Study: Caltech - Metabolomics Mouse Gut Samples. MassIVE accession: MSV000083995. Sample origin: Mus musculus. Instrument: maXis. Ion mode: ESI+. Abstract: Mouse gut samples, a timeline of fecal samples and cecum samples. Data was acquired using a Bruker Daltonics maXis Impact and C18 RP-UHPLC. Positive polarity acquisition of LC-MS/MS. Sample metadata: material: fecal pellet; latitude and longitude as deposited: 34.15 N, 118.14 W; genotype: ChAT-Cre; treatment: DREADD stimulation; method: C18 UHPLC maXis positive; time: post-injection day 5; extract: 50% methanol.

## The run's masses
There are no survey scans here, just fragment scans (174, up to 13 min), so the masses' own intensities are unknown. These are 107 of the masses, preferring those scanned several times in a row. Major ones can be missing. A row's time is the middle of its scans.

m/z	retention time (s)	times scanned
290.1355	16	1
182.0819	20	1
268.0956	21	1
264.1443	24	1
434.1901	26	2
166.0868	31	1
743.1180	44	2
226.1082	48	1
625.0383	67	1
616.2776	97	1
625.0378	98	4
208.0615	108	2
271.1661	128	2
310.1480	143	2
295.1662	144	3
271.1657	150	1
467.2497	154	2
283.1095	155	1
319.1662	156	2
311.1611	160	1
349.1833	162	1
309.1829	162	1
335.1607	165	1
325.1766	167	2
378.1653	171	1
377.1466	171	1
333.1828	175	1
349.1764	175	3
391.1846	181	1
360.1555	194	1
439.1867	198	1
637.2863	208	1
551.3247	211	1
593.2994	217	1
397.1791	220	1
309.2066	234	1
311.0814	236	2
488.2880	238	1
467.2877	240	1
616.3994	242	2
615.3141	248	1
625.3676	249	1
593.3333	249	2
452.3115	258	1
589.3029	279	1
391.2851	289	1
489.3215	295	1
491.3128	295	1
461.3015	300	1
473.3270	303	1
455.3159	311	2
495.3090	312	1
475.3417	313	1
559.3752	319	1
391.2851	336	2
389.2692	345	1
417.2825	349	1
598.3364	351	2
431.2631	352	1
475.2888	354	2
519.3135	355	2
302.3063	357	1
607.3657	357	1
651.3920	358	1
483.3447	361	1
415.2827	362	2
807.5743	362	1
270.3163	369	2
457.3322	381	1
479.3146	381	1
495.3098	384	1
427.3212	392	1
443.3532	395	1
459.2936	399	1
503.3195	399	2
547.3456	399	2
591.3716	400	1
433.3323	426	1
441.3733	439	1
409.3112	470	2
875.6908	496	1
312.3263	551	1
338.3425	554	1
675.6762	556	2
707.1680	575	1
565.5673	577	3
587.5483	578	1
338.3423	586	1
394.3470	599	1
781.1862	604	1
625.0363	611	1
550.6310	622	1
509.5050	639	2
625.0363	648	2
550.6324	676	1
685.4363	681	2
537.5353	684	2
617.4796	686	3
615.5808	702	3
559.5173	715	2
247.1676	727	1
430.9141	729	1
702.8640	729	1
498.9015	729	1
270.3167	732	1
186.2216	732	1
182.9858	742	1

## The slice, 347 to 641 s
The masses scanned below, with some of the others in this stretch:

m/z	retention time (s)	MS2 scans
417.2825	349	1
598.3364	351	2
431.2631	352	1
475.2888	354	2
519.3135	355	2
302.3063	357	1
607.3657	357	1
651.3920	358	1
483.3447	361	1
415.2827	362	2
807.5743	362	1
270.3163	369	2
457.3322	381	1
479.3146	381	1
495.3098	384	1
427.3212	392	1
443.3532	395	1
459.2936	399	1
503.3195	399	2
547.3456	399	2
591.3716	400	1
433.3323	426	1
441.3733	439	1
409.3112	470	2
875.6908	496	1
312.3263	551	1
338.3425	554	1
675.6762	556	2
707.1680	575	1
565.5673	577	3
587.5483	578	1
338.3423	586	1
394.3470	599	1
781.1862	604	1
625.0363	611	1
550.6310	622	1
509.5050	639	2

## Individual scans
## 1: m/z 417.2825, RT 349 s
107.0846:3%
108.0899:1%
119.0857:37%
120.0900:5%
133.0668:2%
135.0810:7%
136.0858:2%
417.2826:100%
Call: Ion formula probably C20H42NaO7+. This ion alone may not settle the call.
Peak assignments: 119.0857 = C9H11+; 135.0810 = C9H11O+; 417.2826 = C20H42NaO7+ (precursor)

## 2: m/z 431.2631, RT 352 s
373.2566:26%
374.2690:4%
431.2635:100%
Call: Ion C20H40NaO8+, likely [M+Na]+ of C20H40O8; structure open. Likely class: Carboxylic acids and derivatives.
Chance of each structure for C20H40O8 [M+Na]+: 0.46 CCCCCCCCOCCOCCOCCOCCOCCOCC(=O)O; 0.54 something else
Peak assignments: 373.2566 = C18H38NaO6+ loss of C2H2O2; 431.2635 = C20H40NaO8+ (precursor)

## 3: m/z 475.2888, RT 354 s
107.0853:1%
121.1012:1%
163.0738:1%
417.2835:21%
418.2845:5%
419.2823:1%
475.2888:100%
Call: [M+Na]+ of C22H44O9; best candidate, uncertain: CCCCCCCCOCCOCCOCCOCCOCCOCCOCC(=O)O. This scan alone may not settle the call.
Chance of each structure for C22H44O9 [M+Na]+: 0.57 CCCCCCCCOCCOCCOCCOCCOCCOCCOCC(=O)O; 0.43 something else
Peak assignments: 417.2835 = C20H42NaO7+ loss of C2H2O2; 475.2888 = C22H44NaO9+ (precursor)

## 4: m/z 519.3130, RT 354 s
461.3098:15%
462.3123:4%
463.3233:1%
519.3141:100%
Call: [M+Na]+ of C24H48O10; best candidate, uncertain: CCCCCCCCOCCOCCOCCOCCOCCOCCOCCOCC(=O)O. Likely class: Carboxylic acids and derivatives.
Chance of each structure for C24H48O10 [M+Na]+: 0.60 CCCCCCCCOCCOCCOCCOCCOCCOCCOCCOCC(=O)O; 0.40 something else
Peak assignments: 461.3098 = C22H46NaO8+ loss of C2H2O2; 519.3141 = C24H48NaO10+ (precursor)

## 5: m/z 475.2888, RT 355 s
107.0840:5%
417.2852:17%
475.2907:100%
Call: [M+Na]+ of C22H44O9; best candidate, uncertain: CCCCCCCCOCCOCCOCCOCCOCCOCCOCC(=O)O. This scan alone may not settle the call.
Chance of each structure for C22H44O9 [M+Na]+: 0.57 CCCCCCCCOCCOCCOCCOCCOCCOCCOCC(=O)O; 0.43 something else

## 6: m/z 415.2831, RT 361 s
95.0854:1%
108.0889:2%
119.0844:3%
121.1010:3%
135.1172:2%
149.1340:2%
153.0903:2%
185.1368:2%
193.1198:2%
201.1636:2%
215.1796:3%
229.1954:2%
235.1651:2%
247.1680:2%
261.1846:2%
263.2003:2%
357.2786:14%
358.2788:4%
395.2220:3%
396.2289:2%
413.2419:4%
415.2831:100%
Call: Likely Deoxycholic acid, CC(CCC(=O)O)C1CCC2C3CCC4CC(O)CCC4(C)C3CC(O)C12C or a close isomer (C24H40O4, [M+Na]+). Likely class: Steroids and steroid derivatives.
Chance of each structure for C24H40O4 [M+Na]+: 0.32 Deoxycholic acid, CC(CCC(=O)O)C1CCC2C3CCC4CC(O)CCC4(C)C3CC(O)C12C; 0.08 CC(CCC(=O)O)C1CCC2C3CCC4CC(O)CCC4(C)C3C(O)CC12C; 0.04 CC(CCC(=O)O)C1CC(O)C2C3CCC4CC(O)CCC4(C)C3CCC12C; 0.04 Avideoxycholic acid, CC(CCC(=O)O)C1C(O)CC2C3CCC4CC(O)CCC4(C)C3CCC21C; 0.03 1beta,3alpha-Dihydroxy-5beta-cholan-24-oic Acid, CC(CCC(=O)O)C1CCC2C3CCC4CC(O)CC(O)C4(C)C3CCC12C; 0.49 something else
Peak assignments: 95.0854 = C7H11+; 121.1010 = C9H13+; 135.1172 = C10H15+; 193.1198 = C10H18NaO2+; 201.1636 = C15H21+; 215.1796 = C16H23+; 229.1954 = C17H25+; 247.1680 = C14H24NaO2+; 261.1846 = C17H25O2+; 263.2003 = C17H27O2+; 415.2831 = C24H40NaO4+ (precursor)

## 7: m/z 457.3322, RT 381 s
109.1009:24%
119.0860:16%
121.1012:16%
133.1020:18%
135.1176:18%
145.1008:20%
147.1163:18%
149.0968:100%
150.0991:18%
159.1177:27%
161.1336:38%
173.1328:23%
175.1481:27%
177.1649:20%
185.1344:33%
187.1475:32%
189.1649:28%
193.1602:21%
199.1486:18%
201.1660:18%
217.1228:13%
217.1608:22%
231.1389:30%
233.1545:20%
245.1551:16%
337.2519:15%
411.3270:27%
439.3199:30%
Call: Ion C29H45O4+, likely [M+H]+ of C29H44O4; structure open.
Chance of each structure for C29H44O4 [M+H]+: 0.11 30-Norhederagenin, C=C1CCC2(C(=O)O)CCC3(C)C(=CCC4C5(C)CCC(O)C(C)(CO)C5CCC43C)C2C1; 0.04 CC(C)=CCCC1=C2C(CC3(C)C2CC(O)C2C4(C)CCC(O)C(C)C4CCC23C)OC1=O; 0.85 something else
Peak assignments: 109.1009 = C8H13+; 119.0860 = C9H11+; 121.1012 = C9H13+; 133.1020 = C10H13+; 135.1176 = C10H15+; 145.1008 = C11H13+; 147.1163 = C11H15+; 149.0968 = C10H13O+; 159.1177 = C12H15+; 161.1336 = C12H17+; 173.1328 = C13H17+; 175.1481 = C13H19+; 177.1649 = C13H21+; 189.1649 = C14H21+; 193.1602 = C13H21O+; 199.1486 = C15H19+; 217.1228 = C14H17O2+; 231.1389 = C15H19O2+; 233.1545 = C15H21O2+; 245.1551 = C16H21O2+; 411.3270 = C28H43O2+ loss of CH2O2

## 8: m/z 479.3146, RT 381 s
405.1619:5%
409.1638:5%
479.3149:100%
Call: Comes out with scan 7, and the two masses fit one molecule, C29H44O4, as [M+H]+ there and [M+Na]+ here. The ion is then C29H44NaO4+.

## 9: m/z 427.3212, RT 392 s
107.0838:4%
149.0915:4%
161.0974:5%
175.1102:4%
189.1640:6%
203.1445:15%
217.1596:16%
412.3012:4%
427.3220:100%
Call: Ion formula probably C28H43O3+.
Chance of each structure for C28H42O3 [M+H]+: 0.11 CCCCCCCOc1c(C(C)=CC=CC(C)=CC(=O)O)cc(C(C)C)cc1C(C)C; 0.05 CCCCCOc1c(C(C)=CC=CC(C)=CC(=O)O)cc(C(C)(C)C)cc1C(C)(C)C; 0.84 something else
Peak assignments: 161.0974 = C11H13O+; 189.1640 = C14H21+; 203.1445 = C14H19O+; 217.1596 = C15H21O+; 427.3220 = C28H43O3+ (precursor)

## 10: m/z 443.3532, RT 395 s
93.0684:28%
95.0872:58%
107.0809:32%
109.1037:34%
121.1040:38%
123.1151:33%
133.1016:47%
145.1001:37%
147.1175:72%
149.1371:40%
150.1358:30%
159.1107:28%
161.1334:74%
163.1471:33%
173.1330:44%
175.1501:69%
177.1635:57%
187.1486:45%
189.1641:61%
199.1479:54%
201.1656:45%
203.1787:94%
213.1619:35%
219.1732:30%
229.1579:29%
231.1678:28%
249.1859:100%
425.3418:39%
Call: Ion formula C29H47O3+; adduct and structure open.

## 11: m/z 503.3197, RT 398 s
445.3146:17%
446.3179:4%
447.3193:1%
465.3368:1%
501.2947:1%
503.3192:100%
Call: Ion C24H48NaO9+, likely [M+Na]+ of C24H48O9; structure open. This scan alone may not settle the call.
Chance of each structure for C24H48O9 [M+Na]+: 0.33 CCCCCCCCCCOCCOCCOCCOCCOCCOCCOCC(=O)O; 0.67 something else
Peak assignments: 445.3146 = C22H46NaO7+ loss of C2H2O2; 503.3192 = C24H48NaO9+ (precursor)

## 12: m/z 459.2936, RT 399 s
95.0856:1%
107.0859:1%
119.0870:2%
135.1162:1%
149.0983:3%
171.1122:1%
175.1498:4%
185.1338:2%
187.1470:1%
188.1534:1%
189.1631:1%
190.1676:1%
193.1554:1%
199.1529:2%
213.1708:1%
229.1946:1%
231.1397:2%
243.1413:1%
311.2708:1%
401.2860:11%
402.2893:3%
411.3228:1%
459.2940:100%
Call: Ion formula probably C22H44NaO8+. This scan alone may not settle the call.

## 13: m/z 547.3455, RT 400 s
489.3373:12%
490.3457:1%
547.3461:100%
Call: Ion formula probably C26H52NaO10+. This scan alone may not settle the call.

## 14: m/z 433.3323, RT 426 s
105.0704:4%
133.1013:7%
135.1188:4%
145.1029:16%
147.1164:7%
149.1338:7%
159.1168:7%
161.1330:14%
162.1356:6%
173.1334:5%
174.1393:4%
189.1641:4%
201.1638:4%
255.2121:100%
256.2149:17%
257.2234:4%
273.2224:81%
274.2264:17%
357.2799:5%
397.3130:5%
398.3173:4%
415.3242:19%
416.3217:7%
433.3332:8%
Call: Tentatively Barbourgenin, CC1C2C(CC3C4CCC5CC(O)CCC5(C)C4CCC32C)OC12CCC(CO)CO2 or a related isomer (C27H44O4, [M+H]+).
Peak assignments: 105.0704 = C8H9+; 133.1013 = C10H13+; 147.1164 = C11H15+; 149.1338 = C11H17+; 159.1168 = C12H15+; 161.1330 = C12H17+; 173.1334 = C13H17+; 255.2121 = C19H27+; 273.2224 = C19H29O+; 357.2799 = C24H37O2+ loss of C3H8O2; 397.3130 = C27H41O2+ loss of 2 H2O; 433.3332 = C27H45O4+ (precursor)

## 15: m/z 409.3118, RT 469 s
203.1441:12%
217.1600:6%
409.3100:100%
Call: Ion formula probably C28H41O2+. This scan alone may not settle the call.
Peak assignments: 203.1441 = C14H19O+; 217.1600 = C15H21O+; 409.3100 = C28H41O2+ (precursor)

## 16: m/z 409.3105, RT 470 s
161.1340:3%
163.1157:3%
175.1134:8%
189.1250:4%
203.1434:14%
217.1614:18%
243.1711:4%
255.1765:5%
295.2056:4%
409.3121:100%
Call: Ion formula probably C28H41O2+. This scan alone may not settle the call.

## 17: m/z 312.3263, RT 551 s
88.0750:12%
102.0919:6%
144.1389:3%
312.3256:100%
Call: Tentatively 4-hexadecylmorpholine, CCCCCCCCCCCCCCCCN1CCOCC1 or a related isomer (C20H41NO, [M+H]+).
Peak assignments: 88.0750 = C4H10NO+; 102.0919 = C5H12NO+; 144.1389 = C8H18NO+; 312.3256 = C20H42NO+ (precursor)

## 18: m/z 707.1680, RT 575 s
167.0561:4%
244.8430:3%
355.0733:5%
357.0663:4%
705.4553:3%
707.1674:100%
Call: Reads as siloxane background ion. This scan alone may not settle the call.

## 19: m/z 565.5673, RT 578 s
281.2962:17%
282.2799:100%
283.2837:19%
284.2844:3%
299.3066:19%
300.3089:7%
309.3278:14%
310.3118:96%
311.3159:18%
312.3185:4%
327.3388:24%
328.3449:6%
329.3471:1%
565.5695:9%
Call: Likely N-[2-(hexadecanoylamino)ethyl]octadecanamide, CCCCCCCCCCCCCCCCCC(=O)NCCNC(=O)CCCCCCCCCCCCCCC or a close isomer (C36H72N2O2, [M+H]+).
Peak assignments: 281.2962 = C18H37N2+; 282.2799 = C18H36NO+; 299.3066 = C18H39N2O+; 309.3278 = C20H41N2+; 310.3118 = C20H40NO+; 327.3388 = C20H43N2O+; 565.5695 = C36H73N2O2+ (precursor)

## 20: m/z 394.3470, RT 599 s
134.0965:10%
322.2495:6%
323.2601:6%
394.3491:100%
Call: Ion formula C28H44N+; adduct and structure open. This scan alone may not settle the call.

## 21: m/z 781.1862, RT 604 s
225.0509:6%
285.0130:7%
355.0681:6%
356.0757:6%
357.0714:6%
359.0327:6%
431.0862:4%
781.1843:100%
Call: Reads as siloxane background ion. This scan alone may not settle the call.

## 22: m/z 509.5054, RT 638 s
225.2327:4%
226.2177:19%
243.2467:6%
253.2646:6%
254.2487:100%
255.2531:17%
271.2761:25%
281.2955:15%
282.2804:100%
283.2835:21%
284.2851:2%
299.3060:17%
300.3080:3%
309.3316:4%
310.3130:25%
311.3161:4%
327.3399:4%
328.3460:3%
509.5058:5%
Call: Tentatively N-[2-(tetradecanoylamino)ethyl]hexadecanamide, CCCCCCCCCCCCCCCC(=O)NCCNC(=O)CCCCCCCCCCCCC or a related isomer (C32H64N2O2, [M+H]+). Likely class: Fatty Acyls.
Peak assignments: 225.2327 = C14H29N2+; 226.2177 = C14H28NO+; 253.2646 = C16H33N2+; 254.2487 = C16H32NO+; 271.2761 = C16H35N2O+; 281.2955 = C18H37N2+; 282.2804 = C18H36NO+; 299.3060 = C18H39N2O+; 509.5058 = C32H65N2O2+ (precursor)

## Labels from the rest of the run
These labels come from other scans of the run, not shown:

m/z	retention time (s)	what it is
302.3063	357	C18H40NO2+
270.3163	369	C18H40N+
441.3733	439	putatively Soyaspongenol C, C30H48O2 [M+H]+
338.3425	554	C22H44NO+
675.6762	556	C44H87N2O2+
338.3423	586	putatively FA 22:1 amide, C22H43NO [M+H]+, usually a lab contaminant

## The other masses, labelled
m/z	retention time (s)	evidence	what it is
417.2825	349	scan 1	tentatively C20H42NaO7+
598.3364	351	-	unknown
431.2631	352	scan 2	probably C20H40O8 [M+Na]+
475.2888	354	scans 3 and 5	tentatively CCCCCCCCOCCOCCOCCOCCOCCOCCOCC(=O)O, C22H44O9 [M+Na]+, usually a lab contaminant
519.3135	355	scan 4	tentatively CCCCCCCCOCCOCCOCCOCCOCCOCCOCCOCC(=O)O, C24H48O10 [M+Na]+, usually a lab contaminant
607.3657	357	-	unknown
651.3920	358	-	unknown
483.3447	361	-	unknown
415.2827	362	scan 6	likely Deoxycholic acid or an isomer, C24H40O4 [M+Na]+
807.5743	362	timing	probably [2M+Na]+ of the molecule that gives 415.2827 (likely Deoxycholic acid or an isomer)
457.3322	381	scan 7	probably C29H44O4 [M+H]+
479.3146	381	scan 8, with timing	probably [M+Na]+ of the molecule that gives 457.3322 (C29H44O4)
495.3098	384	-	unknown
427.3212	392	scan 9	tentatively C28H43O3+
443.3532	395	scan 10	probably C29H47O3+
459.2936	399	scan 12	tentatively C22H44NaO8+
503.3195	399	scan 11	probably C24H48O9 [M+Na]+
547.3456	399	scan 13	tentatively C26H52NaO10+
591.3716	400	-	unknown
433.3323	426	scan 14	tentatively Barbourgenin or an isomer, C27H44O4 [M+H]+
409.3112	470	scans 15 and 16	tentatively C28H41O2+
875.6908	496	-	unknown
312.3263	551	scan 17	tentatively 4-hexadecylmorpholine or an isomer, C20H41NO [M+H]+, usually a lab contaminant
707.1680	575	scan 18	probably a siloxane background ion
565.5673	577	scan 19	likely N-[2-(hexadecanoylamino)ethyl]octadecanamide or an isomer, C36H72N2O2 [M+H]+, usually a lab contaminant
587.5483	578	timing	probably [M+Na]+ of the molecule that gives 565.5673 (likely N-[2-(hexadecanoylamino)ethyl]octadecanamide or an isomer), usually a lab contaminant
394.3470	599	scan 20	probably C28H44N+
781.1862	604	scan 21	probably a siloxane background ion
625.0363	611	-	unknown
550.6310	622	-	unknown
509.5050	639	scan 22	tentatively N-[2-(tetradecanoylamino)ethyl]hexadecanamide or an isomer, C32H64N2O2 [M+H]+, usually a lab contaminant

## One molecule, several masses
- At 362 s, 2 masses probably come from one molecule, likely Deoxycholic acid or an isomer (C24H40O4): 415.2827 [M+Na]+ and 807.5743 [2M+Na]+.
- At 381 s, 2 masses probably come from one molecule, C29H44O4: 457.3322 [M+H]+ and 479.3146 [M+Na]+.
- At 577 s, 2 masses probably come from one molecule, likely N-[2-(hexadecanoylamino)ethyl]octadecanamide or an isomer (C36H72N2O2), usually a lab contaminant: 565.5673 [M+H]+ and 587.5483 [M+Na]+.